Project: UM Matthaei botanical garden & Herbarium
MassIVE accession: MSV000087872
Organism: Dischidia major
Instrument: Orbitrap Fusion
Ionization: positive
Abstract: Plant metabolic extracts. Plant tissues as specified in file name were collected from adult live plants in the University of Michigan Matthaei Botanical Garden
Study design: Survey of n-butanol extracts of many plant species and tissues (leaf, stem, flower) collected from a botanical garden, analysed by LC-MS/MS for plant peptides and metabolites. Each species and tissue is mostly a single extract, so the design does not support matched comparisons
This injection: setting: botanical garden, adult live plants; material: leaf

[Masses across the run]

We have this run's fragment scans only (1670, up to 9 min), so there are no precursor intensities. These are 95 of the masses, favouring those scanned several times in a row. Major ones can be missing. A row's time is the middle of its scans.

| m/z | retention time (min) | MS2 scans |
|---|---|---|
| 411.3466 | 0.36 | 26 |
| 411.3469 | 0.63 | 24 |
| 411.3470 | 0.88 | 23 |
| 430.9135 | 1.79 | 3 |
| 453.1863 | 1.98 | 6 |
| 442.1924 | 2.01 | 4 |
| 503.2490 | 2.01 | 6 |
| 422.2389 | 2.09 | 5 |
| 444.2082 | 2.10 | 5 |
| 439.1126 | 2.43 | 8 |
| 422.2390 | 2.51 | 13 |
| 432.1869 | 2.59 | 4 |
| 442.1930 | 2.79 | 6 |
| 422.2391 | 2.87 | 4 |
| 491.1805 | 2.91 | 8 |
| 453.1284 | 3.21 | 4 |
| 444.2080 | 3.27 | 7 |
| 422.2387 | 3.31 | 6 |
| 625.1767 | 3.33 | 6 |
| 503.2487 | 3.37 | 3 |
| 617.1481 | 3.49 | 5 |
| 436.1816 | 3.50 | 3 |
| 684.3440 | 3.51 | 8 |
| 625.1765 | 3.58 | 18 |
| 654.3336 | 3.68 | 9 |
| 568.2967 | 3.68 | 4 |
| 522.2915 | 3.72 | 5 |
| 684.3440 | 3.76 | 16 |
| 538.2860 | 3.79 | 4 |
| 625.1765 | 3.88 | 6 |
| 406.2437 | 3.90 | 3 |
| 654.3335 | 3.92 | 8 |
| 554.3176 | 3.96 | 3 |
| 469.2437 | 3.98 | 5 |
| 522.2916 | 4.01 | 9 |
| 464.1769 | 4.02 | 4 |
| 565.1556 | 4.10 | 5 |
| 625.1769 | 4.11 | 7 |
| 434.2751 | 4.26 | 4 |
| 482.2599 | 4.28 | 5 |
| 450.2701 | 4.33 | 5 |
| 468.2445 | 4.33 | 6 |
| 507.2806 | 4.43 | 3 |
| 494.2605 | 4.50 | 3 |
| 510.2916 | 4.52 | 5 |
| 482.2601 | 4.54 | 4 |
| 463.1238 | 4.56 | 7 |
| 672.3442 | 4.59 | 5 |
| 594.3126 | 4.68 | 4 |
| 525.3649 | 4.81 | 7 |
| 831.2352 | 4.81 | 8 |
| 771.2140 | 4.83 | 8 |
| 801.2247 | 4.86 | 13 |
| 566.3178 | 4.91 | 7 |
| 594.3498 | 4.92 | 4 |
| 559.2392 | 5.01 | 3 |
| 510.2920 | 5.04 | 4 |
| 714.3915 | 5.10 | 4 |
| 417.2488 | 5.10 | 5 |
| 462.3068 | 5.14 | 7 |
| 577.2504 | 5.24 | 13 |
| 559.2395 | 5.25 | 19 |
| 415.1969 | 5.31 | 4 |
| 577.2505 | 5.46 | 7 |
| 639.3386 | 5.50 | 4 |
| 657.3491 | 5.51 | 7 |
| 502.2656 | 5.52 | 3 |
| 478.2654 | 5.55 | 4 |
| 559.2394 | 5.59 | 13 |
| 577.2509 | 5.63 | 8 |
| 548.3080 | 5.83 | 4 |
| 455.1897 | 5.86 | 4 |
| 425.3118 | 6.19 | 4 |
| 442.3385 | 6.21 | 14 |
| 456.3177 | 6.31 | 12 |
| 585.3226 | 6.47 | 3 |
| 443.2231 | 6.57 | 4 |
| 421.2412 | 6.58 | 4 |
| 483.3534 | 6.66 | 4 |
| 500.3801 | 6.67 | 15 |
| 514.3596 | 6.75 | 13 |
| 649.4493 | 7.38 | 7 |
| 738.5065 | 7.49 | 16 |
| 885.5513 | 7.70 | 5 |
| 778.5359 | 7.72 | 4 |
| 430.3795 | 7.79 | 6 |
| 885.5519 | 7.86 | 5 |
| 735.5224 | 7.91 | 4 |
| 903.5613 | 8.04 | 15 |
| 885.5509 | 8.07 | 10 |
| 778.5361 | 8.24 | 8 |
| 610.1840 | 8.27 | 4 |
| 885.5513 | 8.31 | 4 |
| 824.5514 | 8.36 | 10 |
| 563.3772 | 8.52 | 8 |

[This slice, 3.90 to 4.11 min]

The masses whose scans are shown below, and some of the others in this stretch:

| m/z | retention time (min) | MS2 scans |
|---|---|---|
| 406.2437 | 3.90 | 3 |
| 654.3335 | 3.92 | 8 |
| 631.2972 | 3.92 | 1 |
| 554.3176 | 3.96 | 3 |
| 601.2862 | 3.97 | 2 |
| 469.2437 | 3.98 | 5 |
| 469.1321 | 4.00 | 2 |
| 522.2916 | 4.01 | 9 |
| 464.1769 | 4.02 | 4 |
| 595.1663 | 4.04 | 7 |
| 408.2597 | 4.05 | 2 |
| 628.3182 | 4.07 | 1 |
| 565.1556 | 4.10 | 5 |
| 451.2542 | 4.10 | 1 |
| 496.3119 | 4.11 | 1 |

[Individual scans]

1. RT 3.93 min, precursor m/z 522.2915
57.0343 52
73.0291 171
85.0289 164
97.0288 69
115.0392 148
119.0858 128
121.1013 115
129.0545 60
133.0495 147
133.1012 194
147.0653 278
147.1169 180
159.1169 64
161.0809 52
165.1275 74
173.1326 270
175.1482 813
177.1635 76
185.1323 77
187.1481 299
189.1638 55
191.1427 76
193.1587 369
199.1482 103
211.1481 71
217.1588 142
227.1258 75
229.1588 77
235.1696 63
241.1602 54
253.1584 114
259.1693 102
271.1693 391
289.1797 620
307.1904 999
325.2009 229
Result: C24H44NO11+; most likely C24H40O11 as [M+NH4]+. No structure assigned. (p = 0.98).
Annotated peaks:
57.0343: C3H5O+
73.0291: C3H5O2+
85.0289: C4H5O2+
97.0288: C5H5O2+
115.0392: C5H7O3+
119.0858: C9H11+
121.1013: C9H13+
129.0545: C6H9O3+
133.0495: C5H9O4+
133.1012: C10H13+
147.0653: C6H11O4+
147.1169: C11H15+
159.1169: C12H15+
161.0809: C7H13O4+
165.1275: C11H17O+
173.1326: C13H17+
175.1482: C13H19+
177.1635: C13H21+
185.1323: C14H17+
187.1481: C14H19+
189.1638: C14H21+
191.1427: C13H19O+
193.1587: C13H21O+
199.1482: C15H19+
211.1481: C16H19+
217.1588: C15H21O+
229.1588: C16H21O+
235.1696: C15H23O2+
241.1602: C17H21O+
253.1584: C18H21O+
259.1693: C17H23O2+
271.1693: C18H23O2+
325.2009: C18H29O5+ loss of C6H15NO6

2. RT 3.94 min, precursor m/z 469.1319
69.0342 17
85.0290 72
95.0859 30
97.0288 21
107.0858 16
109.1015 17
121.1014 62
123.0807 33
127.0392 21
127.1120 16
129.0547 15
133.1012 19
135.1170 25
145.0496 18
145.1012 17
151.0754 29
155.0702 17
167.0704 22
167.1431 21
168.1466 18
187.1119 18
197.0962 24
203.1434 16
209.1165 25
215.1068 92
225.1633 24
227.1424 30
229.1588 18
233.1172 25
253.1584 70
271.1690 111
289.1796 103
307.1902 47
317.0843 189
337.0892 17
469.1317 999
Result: C19H26NaO12+; most likely C19H26O12 as [M+Na]+. No structure assigned. (p = 0.98).
Annotated peaks:
69.0342: C4H5O+
85.0290: C4H5O2+
95.0859: C7H11+
97.0288: C5H5O2+
107.0858: C8H11+
109.1015: C8H13+
121.1014: C9H13+
123.0807: C8H11O+
127.1120: C8H15O+
129.0547: C6H9O3+
133.1012: C10H13+
135.1170: C10H15+
145.0496: C6H9O4+
145.1012: C11H13+
151.0754: C9H11O2+
155.0702: C8H11O3+
167.0704: C9H11O3+
167.1431: C11H19O+
187.1119: C13H15O+
197.0962: C14H13O+
203.1434: C14H19O+
209.1165: C12H17O3+
215.1068: C14H15O2+
227.1424: C16H19O+
229.1588: C16H21O+
233.1172: C14H17O3+
317.0843: C11H18NaO9+ loss of C8H8O3
337.0892: C14H18NaO8+ loss of C5H8O4
469.1317: C19H26NaO12+ precursor

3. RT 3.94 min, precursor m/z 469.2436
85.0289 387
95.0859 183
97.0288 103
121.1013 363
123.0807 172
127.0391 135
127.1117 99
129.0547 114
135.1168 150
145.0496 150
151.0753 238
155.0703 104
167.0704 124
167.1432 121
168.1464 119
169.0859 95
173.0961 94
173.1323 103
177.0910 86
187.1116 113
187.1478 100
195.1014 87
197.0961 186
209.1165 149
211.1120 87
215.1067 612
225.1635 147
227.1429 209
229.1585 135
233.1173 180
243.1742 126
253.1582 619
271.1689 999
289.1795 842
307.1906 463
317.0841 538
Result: C24H37O9+; most likely C24H36O9 as [M+H]+. No structure assigned. (p = 0.74).
Annotated peaks:
85.0289: C4H5O2+
95.0859: C7H11+
97.0288: C5H5O2+
121.1013: C9H13+
123.0807: C8H11O+
127.1117: C8H15O+
129.0547: C6H9O3+
135.1168: C10H15+
145.0496: C6H9O4+
151.0753: C9H11O2+
155.0703: C8H11O3+
167.0704: C9H11O3+
167.1432: C11H19O+
169.0859: C9H13O3+
173.0961: C12H13O+
173.1323: C13H17+
177.0910: C11H13O2+
187.1116: C13H15O+
187.1478: C14H19+
195.1014: C11H15O3+
197.0961: C14H13O+
209.1165: C12H17O3+
211.1120: C15H15O+
215.1067: C14H15O2+
225.1635: C17H21+
227.1429: C16H19O+
229.1585: C16H21O+
233.1173: C14H17O3+
243.1742: C17H23O+
253.1582: C18H21O+
271.1689: C18H23O2+ loss of C6H14O7
289.1795: C18H25O3+ loss of C6H12O6
307.1906: C18H27O4+ loss of C6H10O5

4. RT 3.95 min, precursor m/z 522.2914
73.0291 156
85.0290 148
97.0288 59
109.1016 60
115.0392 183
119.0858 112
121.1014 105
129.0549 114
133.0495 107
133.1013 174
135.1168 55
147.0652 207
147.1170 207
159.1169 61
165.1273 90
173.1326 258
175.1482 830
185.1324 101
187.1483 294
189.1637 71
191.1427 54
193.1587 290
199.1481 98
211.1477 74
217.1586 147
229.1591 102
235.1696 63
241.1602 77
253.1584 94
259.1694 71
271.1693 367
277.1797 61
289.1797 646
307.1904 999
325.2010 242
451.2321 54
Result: C24H44NO11+; most likely C24H40O11 as [M+NH4]+. No structure assigned. (p = 0.98).
Annotated peaks:
73.0291: C3H5O2+
85.0290: C4H5O2+
97.0288: C5H5O2+
109.1016: C8H13+
115.0392: C5H7O3+
119.0858: C9H11+
121.1014: C9H13+
129.0549: C6H9O3+
133.0495: C5H9O4+
133.1013: C10H13+
135.1168: C10H15+
147.0652: C6H11O4+
147.1170: C11H15+
159.1169: C12H15+
165.1273: C11H17O+
173.1326: C13H17+
175.1482: C13H19+
185.1324: C14H17+
187.1483: C14H19+
189.1637: C14H21+
191.1427: C13H19O+
193.1587: C13H21O+
199.1481: C15H19+
211.1477: C16H19+
217.1586: C15H21O+
229.1591: C16H21O+
235.1696: C15H23O2+
241.1602: C17H21O+
253.1584: C18H21O+
259.1694: C17H23O2+
271.1693: C18H23O2+
277.1797: C17H25O3+
325.2010: C18H29O5+ loss of C6H15NO6
451.2321: C24H35O8+

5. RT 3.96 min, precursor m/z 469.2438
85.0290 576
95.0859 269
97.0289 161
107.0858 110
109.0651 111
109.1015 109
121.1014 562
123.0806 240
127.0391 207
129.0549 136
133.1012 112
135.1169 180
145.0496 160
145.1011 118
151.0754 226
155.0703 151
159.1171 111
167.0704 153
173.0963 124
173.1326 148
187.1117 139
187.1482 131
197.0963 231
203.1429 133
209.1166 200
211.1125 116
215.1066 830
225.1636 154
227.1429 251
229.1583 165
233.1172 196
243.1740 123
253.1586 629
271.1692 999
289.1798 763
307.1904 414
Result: C24H37O9+; most likely C24H36O9 as [M+H]+. No structure assigned. (p = 0.75).
Annotated peaks:
85.0290: C4H5O2+
95.0859: C7H11+
97.0289: C5H5O2+
107.0858: C8H11+
109.0651: C7H9O+
109.1015: C8H13+
121.1014: C9H13+
123.0806: C8H11O+
129.0549: C6H9O3+
133.1012: C10H13+
135.1169: C10H15+
145.0496: C6H9O4+
145.1011: C11H13+
151.0754: C9H11O2+
155.0703: C8H11O3+
159.1171: C12H15+
167.0704: C9H11O3+
173.0963: C12H13O+
173.1326: C13H17+
187.1117: C13H15O+
187.1482: C14H19+
197.0963: C14H13O+
203.1429: C14H19O+
209.1166: C12H17O3+
211.1125: C15H15O+
215.1066: C14H15O2+
225.1636: C17H21+
227.1429: C16H19O+
229.1583: C16H21O+
233.1172: C14H17O3+
243.1740: C17H23O+
253.1586: C18H21O+
271.1692: C18H23O2+ loss of C6H14O7
289.1798: C18H25O3+ loss of C6H12O6
307.1904: C18H27O4+ loss of C6H10O5

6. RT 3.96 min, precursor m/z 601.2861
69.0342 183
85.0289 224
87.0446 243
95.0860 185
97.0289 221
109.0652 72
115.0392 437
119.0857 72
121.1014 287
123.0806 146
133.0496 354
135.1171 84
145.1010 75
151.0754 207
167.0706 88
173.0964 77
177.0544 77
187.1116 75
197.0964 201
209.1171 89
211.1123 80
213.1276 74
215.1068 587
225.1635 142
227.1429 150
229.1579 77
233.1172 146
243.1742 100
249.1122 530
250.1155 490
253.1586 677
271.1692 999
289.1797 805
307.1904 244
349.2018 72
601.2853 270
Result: The ion is C29H45O13+. (p = 0.97).
Annotated peaks:
69.0342: C4H5O+
85.0289: C4H5O2+
87.0446: C4H7O2+
95.0860: C7H11+
97.0289: C5H5O2+
109.0652: C7H9O+
115.0392: C5H7O3+
119.0857: C9H11+
121.1014: C9H13+
123.0806: C8H11O+
133.0496: C5H9O4+
135.1171: C10H15+
145.1010: C11H13+
151.0754: C9H11O2+
167.0706: C9H11O3+
173.0964: C12H13O+
177.0544: C10H9O3+
187.1116: C13H15O+
197.0964: C14H13O+
209.1171: C12H17O3+
211.1123: C15H15O+
213.1276: C15H17O+
215.1068: C14H15O2+
225.1635: C17H21+
227.1429: C16H19O+
229.1579: C16H21O+
233.1172: C14H17O3+
243.1742: C17H23O+
249.1122: C14H17O4+
253.1586: C18H21O+
271.1692: C18H23O2+
289.1797: C18H25O3+
307.1904: C18H27O4+
349.2018: C20H29O5+
601.2853: C29H45O13+ precursor

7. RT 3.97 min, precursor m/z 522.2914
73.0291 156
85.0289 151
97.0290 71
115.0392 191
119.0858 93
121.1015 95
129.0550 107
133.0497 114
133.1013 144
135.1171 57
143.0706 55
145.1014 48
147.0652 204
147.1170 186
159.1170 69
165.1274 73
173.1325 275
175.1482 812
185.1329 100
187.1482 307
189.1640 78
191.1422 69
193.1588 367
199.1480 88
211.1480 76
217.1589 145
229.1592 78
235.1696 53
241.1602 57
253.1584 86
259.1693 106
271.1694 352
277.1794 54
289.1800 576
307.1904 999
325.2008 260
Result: C24H44NO11+; most likely C24H40O11 as [M+NH4]+. No structure assigned. (p = 0.98).
Annotated peaks:
73.0291: C3H5O2+
85.0289: C4H5O2+
97.0290: C5H5O2+
115.0392: C5H7O3+
119.0858: C9H11+
121.1015: C9H13+
129.0550: C6H9O3+
133.0497: C5H9O4+
133.1013: C10H13+
135.1171: C10H15+
143.0706: C7H11O3+
145.1014: C11H13+
147.0652: C6H11O4+
147.1170: C11H15+
159.1170: C12H15+
165.1274: C11H17O+
173.1325: C13H17+
175.1482: C13H19+
185.1329: C14H17+
187.1482: C14H19+
189.1640: C14H21+
191.1422: C13H19O+
193.1588: C13H21O+
199.1480: C15H19+
211.1480: C16H19+
217.1589: C15H21O+
229.1592: C16H21O+
235.1696: C15H23O2+
241.1602: C17H21O+
253.1584: C18H21O+
259.1693: C17H23O2+
271.1694: C18H23O2+
277.1794: C17H25O3+
325.2008: C18H29O5+ loss of C6H15NO6

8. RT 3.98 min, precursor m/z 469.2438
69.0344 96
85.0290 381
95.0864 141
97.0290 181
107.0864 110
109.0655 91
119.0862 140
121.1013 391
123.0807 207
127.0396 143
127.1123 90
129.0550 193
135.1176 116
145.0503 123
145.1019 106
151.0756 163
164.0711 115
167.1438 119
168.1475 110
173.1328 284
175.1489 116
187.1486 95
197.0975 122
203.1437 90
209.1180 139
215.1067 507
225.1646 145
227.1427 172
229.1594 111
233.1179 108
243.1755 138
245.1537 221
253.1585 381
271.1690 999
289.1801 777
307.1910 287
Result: C24H37O9+; most likely C24H36O9 as [M+H]+. No structure assigned. (p = 0.74).
Annotated peaks:
69.0344: C4H5O+
85.0290: C4H5O2+
95.0864: C7H11+
97.0290: C5H5O2+
107.0864: C8H11+
109.0655: C7H9O+
119.0862: C9H11+
121.1013: C9H13+
123.0807: C8H11O+
127.1123: C8H15O+
129.0550: C6H9O3+
135.1176: C10H15+
145.0503: C6H9O4+
145.1019: C11H13+
151.0756: C9H11O2+
167.1438: C11H19O+
173.1328: C13H17+
175.1489: C13H19+
187.1486: C14H19+
203.1437: C14H19O+
209.1180: C12H17O3+
215.1067: C14H15O2+
225.1646: C17H21+
227.1427: C16H19O+
229.1594: C16H21O+
233.1179: C14H17O3+
243.1755: C17H23O+
245.1537: C16H21O2+
253.1585: C18H21O+
271.1690: C18H23O2+ loss of C6H14O7
289.1801: C18H25O3+ loss of C6H12O6
307.1910: C18H27O4+ loss of C6H10O5

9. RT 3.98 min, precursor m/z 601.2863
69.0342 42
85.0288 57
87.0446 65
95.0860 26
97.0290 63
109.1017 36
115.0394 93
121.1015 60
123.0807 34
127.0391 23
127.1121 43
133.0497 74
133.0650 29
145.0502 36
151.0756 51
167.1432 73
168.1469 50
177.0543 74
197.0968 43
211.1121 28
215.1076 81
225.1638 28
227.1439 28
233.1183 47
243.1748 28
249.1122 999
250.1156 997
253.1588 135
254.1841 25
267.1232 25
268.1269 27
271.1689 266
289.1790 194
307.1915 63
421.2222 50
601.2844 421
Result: The ion is C29H45O13+. A better scan would help confirm this. (p = 0.95).
Annotated peaks:
69.0342: C4H5O+
85.0288: C4H5O2+
87.0446: C4H7O2+
97.0290: C5H5O2+
115.0394: C5H7O3+
121.1015: C9H13+
127.1121: C8H15O+
133.0497: C5H9O4+
151.0756: C9H11O2+
167.1432: C11H19O+
177.0543: C10H9O3+
197.0968: C14H13O+
215.1076: C14H15O2+
233.1183: C14H17O3+
249.1122: C14H17O4+
253.1588: C18H21O+
271.1689: C18H23O2+
289.1790: C18H25O3+
307.1915: C18H27O4+
421.2222: C23H33O7+ loss of C6H12O6
601.2844: C29H45O13+ precursor

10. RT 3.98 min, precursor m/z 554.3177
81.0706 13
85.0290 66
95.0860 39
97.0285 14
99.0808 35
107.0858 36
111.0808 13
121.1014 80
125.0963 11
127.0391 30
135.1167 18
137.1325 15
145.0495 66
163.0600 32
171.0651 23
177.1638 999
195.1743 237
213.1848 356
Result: C25H48NO12+; most likely C25H44O12 as [M+NH4]+. No structure assigned. (p = 0.99).
Annotated peaks:
85.0290: C4H5O2+
121.1014: C9H13+
145.0495: C6H9O4+
177.1638: C13H21+
195.1743: C13H23O+
213.1848: C13H25O2+

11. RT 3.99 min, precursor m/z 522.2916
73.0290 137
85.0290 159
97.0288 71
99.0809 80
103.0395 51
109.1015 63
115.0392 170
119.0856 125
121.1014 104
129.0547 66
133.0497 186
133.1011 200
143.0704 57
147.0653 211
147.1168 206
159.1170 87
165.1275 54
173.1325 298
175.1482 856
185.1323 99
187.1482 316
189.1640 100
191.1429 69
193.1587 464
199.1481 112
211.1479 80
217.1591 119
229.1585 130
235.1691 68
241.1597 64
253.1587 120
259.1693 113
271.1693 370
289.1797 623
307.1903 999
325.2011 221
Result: C24H44NO11+; most likely C24H40O11 as [M+NH4]+. No structure assigned. (p = 0.98).
Annotated peaks:
73.0290: C3H5O2+
85.0290: C4H5O2+
97.0288: C5H5O2+
99.0809: C6H11O+
103.0395: C4H7O3+
109.1015: C8H13+
115.0392: C5H7O3+
119.0856: C9H11+
121.1014: C9H13+
129.0547: C6H9O3+
133.0497: C5H9O4+
133.1011: C10H13+
143.0704: C7H11O3+
147.0653: C6H11O4+
147.1168: C11H15+
159.1170: C12H15+
165.1275: C11H17O+
173.1325: C13H17+
175.1482: C13H19+
185.1323: C14H17+
187.1482: C14H19+
189.1640: C14H21+
191.1429: C13H19O+
193.1587: C13H21O+
199.1481: C15H19+
211.1479: C16H19+
217.1591: C15H21O+
229.1585: C16H21O+
235.1691: C15H23O2+
241.1597: C17H21O+
253.1587: C18H21O+
259.1693: C17H23O2+
271.1693: C18H23O2+
325.2011: C18H29O5+ loss of C6H15NO6

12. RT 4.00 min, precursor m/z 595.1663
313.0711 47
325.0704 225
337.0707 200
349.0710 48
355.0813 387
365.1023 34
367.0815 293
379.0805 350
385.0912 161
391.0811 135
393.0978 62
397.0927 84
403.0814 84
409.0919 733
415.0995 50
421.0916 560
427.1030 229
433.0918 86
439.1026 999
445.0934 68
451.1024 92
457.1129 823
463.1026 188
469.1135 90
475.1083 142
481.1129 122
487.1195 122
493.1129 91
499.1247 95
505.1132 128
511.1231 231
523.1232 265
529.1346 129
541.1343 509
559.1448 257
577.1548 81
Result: The ion is C27H31O15+. (p = 1.00).
Annotated peaks:
313.0711: C17H13O6+
325.0704: C18H13O6+
337.0707: C19H13O6+
355.0813: C19H15O7+
367.0815: C20H15O7+
385.0912: C20H17O8+
397.0927: C21H17O8+ loss of C6H14O7
427.1030: C22H19O9+ loss of C5H12O6
433.0918: C24H17O8+
445.0934: C25H17O8+
451.1024: C24H19O9+
457.1129: C23H21O10+ loss of C4H10O5
463.1026: C25H19O9+
469.1135: C24H21O10+
475.1083: C19H23O14+ loss of C8H8O
481.1129: C25H21O10+
493.1129: C26H21O10+
499.1247: C25H23O11+
505.1132: C27H21O10+
511.1231: C26H23O11+
523.1232: C27H23O11+
529.1346: C26H25O12+
541.1343: C27H25O12+ loss of 3 H2O
559.1448: C27H27O13+ loss of 2 H2O
577.1548: C27H29O14+ loss of H2O

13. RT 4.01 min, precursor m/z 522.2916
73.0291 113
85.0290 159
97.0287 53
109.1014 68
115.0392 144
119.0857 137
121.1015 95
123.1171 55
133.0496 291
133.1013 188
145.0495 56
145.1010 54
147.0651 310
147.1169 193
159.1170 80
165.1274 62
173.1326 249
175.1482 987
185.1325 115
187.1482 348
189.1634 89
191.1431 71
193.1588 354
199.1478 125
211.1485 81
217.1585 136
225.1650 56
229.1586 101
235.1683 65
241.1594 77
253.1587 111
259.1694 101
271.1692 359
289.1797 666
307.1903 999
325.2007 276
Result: C24H44NO11+; most likely C24H40O11 as [M+NH4]+. No structure assigned. (p = 0.98).
Annotated peaks:
73.0291: C3H5O2+
85.0290: C4H5O2+
97.0287: C5H5O2+
109.1014: C8H13+
115.0392: C5H7O3+
119.0857: C9H11+
121.1015: C9H13+
123.1171: C9H15+
133.0496: C5H9O4+
133.1013: C10H13+
145.0495: C6H9O4+
145.1010: C11H13+
147.0651: C6H11O4+
147.1169: C11H15+
159.1170: C12H15+
165.1274: C11H17O+
173.1326: C13H17+
175.1482: C13H19+
185.1325: C14H17+
187.1482: C14H19+
189.1634: C14H21+
191.1431: C13H19O+
193.1588: C13H21O+
199.1478: C15H19+
211.1485: C16H19+
217.1585: C15H21O+
225.1650: C17H21+
229.1586: C16H21O+
235.1683: C15H23O2+
241.1594: C17H21O+
253.1587: C18H21O+
259.1694: C17H23O2+
271.1692: C18H23O2+
325.2007: C18H29O5+ loss of C6H15NO6

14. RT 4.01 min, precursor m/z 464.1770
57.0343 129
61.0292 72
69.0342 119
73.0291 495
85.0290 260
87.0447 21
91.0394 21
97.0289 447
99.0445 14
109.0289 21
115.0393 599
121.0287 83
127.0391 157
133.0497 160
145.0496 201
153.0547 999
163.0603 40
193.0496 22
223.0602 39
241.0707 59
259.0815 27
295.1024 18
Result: Elutes with scan 2, and the two masses fit one molecule, C19H26O12, as [M+Na]+ there and [M+NH4]+ here. Putatively Gaultherin (C19H26O12, [M+NH4]+): COC(=O)c1ccccc1OC1OC(COC2OCC(O)C(O)C2O)C(O)C(O)C1O Regioisomers cannot be ruled out by MS2. (Organooxygen compounds).
Annotated peaks:
57.0343: C3H5O+
61.0292: C2H5O2+
69.0342: C4H5O+
73.0291: C3H5O2+
85.0290: C4H5O2+
87.0447: C4H7O2+
91.0394: C3H7O3+
97.0289: C5H5O2+
99.0445: C5H7O2+
109.0289: C6H5O2+
115.0393: C5H7O3+
121.0287: C7H5O2+
133.0497: C5H9O4+
145.0496: C6H9O4+
153.0547: C8H9O3+
163.0603: C6H11O5+
193.0496: C10H9O4+
223.0602: C11H11O5+
241.0707: C11H13O6+
259.0815: C11H15O7+
295.1024: C11H19O9+ loss of C8H11NO3

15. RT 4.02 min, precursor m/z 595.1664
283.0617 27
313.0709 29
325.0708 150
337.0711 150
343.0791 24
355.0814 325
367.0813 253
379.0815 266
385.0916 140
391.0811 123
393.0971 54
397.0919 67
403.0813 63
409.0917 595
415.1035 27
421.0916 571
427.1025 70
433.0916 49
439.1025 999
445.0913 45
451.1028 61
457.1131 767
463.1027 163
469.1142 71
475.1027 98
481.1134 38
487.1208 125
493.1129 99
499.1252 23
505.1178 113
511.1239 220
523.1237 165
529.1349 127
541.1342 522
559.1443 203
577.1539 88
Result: The ion is C27H31O15+. (p = 1.00).
Annotated peaks:
325.0708: C18H13O6+
337.0711: C19H13O6+
355.0814: C19H15O7+
367.0813: C20H15O7+
385.0916: C20H17O8+
397.0919: C21H17O8+ loss of C6H14O7
427.1025: C22H19O9+ loss of C5H12O6
433.0916: C24H17O8+
445.0913: C25H17O8+
451.1028: C24H19O9+
457.1131: C23H21O10+ loss of C4H10O5
463.1027: C25H19O9+
469.1142: C24H21O10+
475.1027: C26H19O9+
493.1129: C26H21O10+
505.1178: C20H25O15+ loss of C7H6
511.1239: C26H23O11+
523.1237: C27H23O11+
529.1349: C26H25O12+
541.1342: C27H25O12+ loss of 3 H2O
559.1443: C27H27O13+ loss of 2 H2O
577.1539: C27H29O14+ loss of H2O

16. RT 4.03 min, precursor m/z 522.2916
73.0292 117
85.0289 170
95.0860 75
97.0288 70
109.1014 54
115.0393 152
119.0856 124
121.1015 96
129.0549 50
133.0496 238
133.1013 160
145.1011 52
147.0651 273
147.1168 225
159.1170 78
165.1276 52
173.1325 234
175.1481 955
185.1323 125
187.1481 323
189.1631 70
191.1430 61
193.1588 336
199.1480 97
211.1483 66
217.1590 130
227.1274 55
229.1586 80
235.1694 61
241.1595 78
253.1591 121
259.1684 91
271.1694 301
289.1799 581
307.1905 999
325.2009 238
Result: C24H44NO11+; most likely C24H40O11 as [M+NH4]+. No structure assigned. (p = 0.98).
Annotated peaks:
73.0292: C3H5O2+
85.0289: C4H5O2+
95.0860: C7H11+
97.0288: C5H5O2+
109.1014: C8H13+
115.0393: C5H7O3+
119.0856: C9H11+
121.1015: C9H13+
129.0549: C6H9O3+
133.0496: C5H9O4+
133.1013: C10H13+
145.1011: C11H13+
147.0651: C6H11O4+
147.1168: C11H15+
159.1170: C12H15+
165.1276: C11H17O+
173.1325: C13H17+
175.1481: C13H19+
185.1323: C14H17+
187.1481: C14H19+
189.1631: C14H21+
191.1430: C13H19O+
193.1588: C13H21O+
199.1480: C15H19+
211.1483: C16H19+
217.1590: C15H21O+
227.1274: C12H19O4+
229.1586: C16H21O+
235.1694: C15H23O2+
241.1595: C17H21O+
253.1591: C18H21O+
259.1684: C17H23O2+
271.1694: C18H23O2+
325.2009: C18H29O5+ loss of C6H15NO6

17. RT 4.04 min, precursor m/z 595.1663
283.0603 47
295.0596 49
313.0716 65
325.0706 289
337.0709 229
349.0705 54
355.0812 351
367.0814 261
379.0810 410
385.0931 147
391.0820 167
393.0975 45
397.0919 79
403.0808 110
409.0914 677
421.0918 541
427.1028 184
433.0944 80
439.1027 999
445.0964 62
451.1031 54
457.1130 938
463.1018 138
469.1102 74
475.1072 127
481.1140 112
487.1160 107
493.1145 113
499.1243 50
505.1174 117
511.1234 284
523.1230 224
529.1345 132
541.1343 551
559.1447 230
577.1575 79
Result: The ion is C27H31O15+. (p = 1.00).
Annotated peaks:
283.0603: C16H11O5+
295.0596: C17H11O5+
313.0716: C17H13O6+
325.0706: C18H13O6+
337.0709: C19H13O6+
355.0812: C19H15O7+
367.0814: C20H15O7+
385.0931: C20H17O8+
397.0919: C21H17O8+ loss of C6H14O7
427.1028: C22H19O9+ loss of C5H12O6
433.0944: C24H17O8+
445.0964: C18H21O13+ loss of C9H10O2
451.1031: C24H19O9+
457.1130: C23H21O10+ loss of C4H10O5
463.1018: C25H19O9+
475.1072: C19H23O14+ loss of C8H8O
481.1140: C25H21O10+
493.1145: C26H21O10+
499.1243: C25H23O11+
505.1174: C20H25O15+ loss of C7H6
511.1234: C26H23O11+
523.1230: C27H23O11+
529.1345: C26H25O12+
541.1343: C27H25O12+ loss of 3 H2O
559.1447: C27H27O13+ loss of 2 H2O
577.1575: C27H29O14+ loss of H2O

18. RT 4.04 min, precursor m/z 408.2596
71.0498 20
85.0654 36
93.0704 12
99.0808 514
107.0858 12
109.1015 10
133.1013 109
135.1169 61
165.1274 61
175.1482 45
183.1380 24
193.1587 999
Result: C19H38NO8+; most likely C19H34O8 as [M+NH4]+. No structure assigned. (p = 0.96).
Annotated peaks:
99.0808: C6H11O+
133.1013: C10H13+
135.1169: C10H15+
165.1274: C11H17O+
175.1482: C13H19+
193.1587: C13H21O+

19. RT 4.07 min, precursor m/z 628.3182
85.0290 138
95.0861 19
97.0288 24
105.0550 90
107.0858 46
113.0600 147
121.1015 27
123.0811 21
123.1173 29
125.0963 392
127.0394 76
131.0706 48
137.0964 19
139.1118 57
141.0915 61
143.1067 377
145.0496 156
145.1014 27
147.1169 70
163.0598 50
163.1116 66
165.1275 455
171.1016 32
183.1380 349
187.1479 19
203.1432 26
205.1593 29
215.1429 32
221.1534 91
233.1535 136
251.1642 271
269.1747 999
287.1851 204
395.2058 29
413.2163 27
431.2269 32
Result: C27H50NO15+; most likely C27H46O15 as [M+NH4]+. No structure assigned. (p = 0.76).
Annotated peaks:
85.0290: C4H5O2+
105.0550: C4H9O3+
107.0858: C8H11+
113.0600: C6H9O2+
125.0963: C8H13O+
131.0706: C6H11O3+
139.1118: C9H15O+
141.0915: C8H13O2+
143.1067: C8H15O2+
145.0496: C6H9O4+
147.1169: C11H15+
163.0598: C6H11O5+
163.1116: C11H15O+
165.1275: C11H17O+
183.1380: C11H19O2+
221.1534: C14H21O2+
233.1535: C15H21O2+
251.1642: C15H23O3+
269.1747: C15H25O4+
287.1851: C15H27O5+

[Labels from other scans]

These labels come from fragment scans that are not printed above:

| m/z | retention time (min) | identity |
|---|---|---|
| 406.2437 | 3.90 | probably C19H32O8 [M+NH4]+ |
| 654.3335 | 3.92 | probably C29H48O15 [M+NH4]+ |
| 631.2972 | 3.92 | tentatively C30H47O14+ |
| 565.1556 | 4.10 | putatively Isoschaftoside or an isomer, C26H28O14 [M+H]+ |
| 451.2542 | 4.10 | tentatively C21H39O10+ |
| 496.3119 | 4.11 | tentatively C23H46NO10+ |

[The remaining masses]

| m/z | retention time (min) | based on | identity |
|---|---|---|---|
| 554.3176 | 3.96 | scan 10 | probably C25H44O12 [M+NH4]+ |
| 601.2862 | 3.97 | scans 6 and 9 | C29H45O13+ |
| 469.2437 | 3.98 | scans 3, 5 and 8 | probably C24H36O9 [M+H]+ |
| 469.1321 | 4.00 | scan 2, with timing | probably [M+Na]+ of the molecule that gives 464.1769 (putatively Gaultherin or an isomer) |
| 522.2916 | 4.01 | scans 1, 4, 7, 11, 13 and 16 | probably C24H40O11 [M+NH4]+ |
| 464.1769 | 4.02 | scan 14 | putatively Gaultherin or an isomer, C19H26O12 [M+NH4]+ |
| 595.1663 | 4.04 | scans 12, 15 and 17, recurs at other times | C27H31O15+ (perhaps background, or a peak's tail) |
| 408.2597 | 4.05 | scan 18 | probably C19H34O8 [M+NH4]+ |
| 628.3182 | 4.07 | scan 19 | probably C27H46O15 [M+NH4]+ |

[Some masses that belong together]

- At 4.02 min, 2 masses probably come from one molecule, putatively Gaultherin or an isomer (C19H26O12): 464.1769 [M+NH4]+ and 469.1321 [M+Na]+.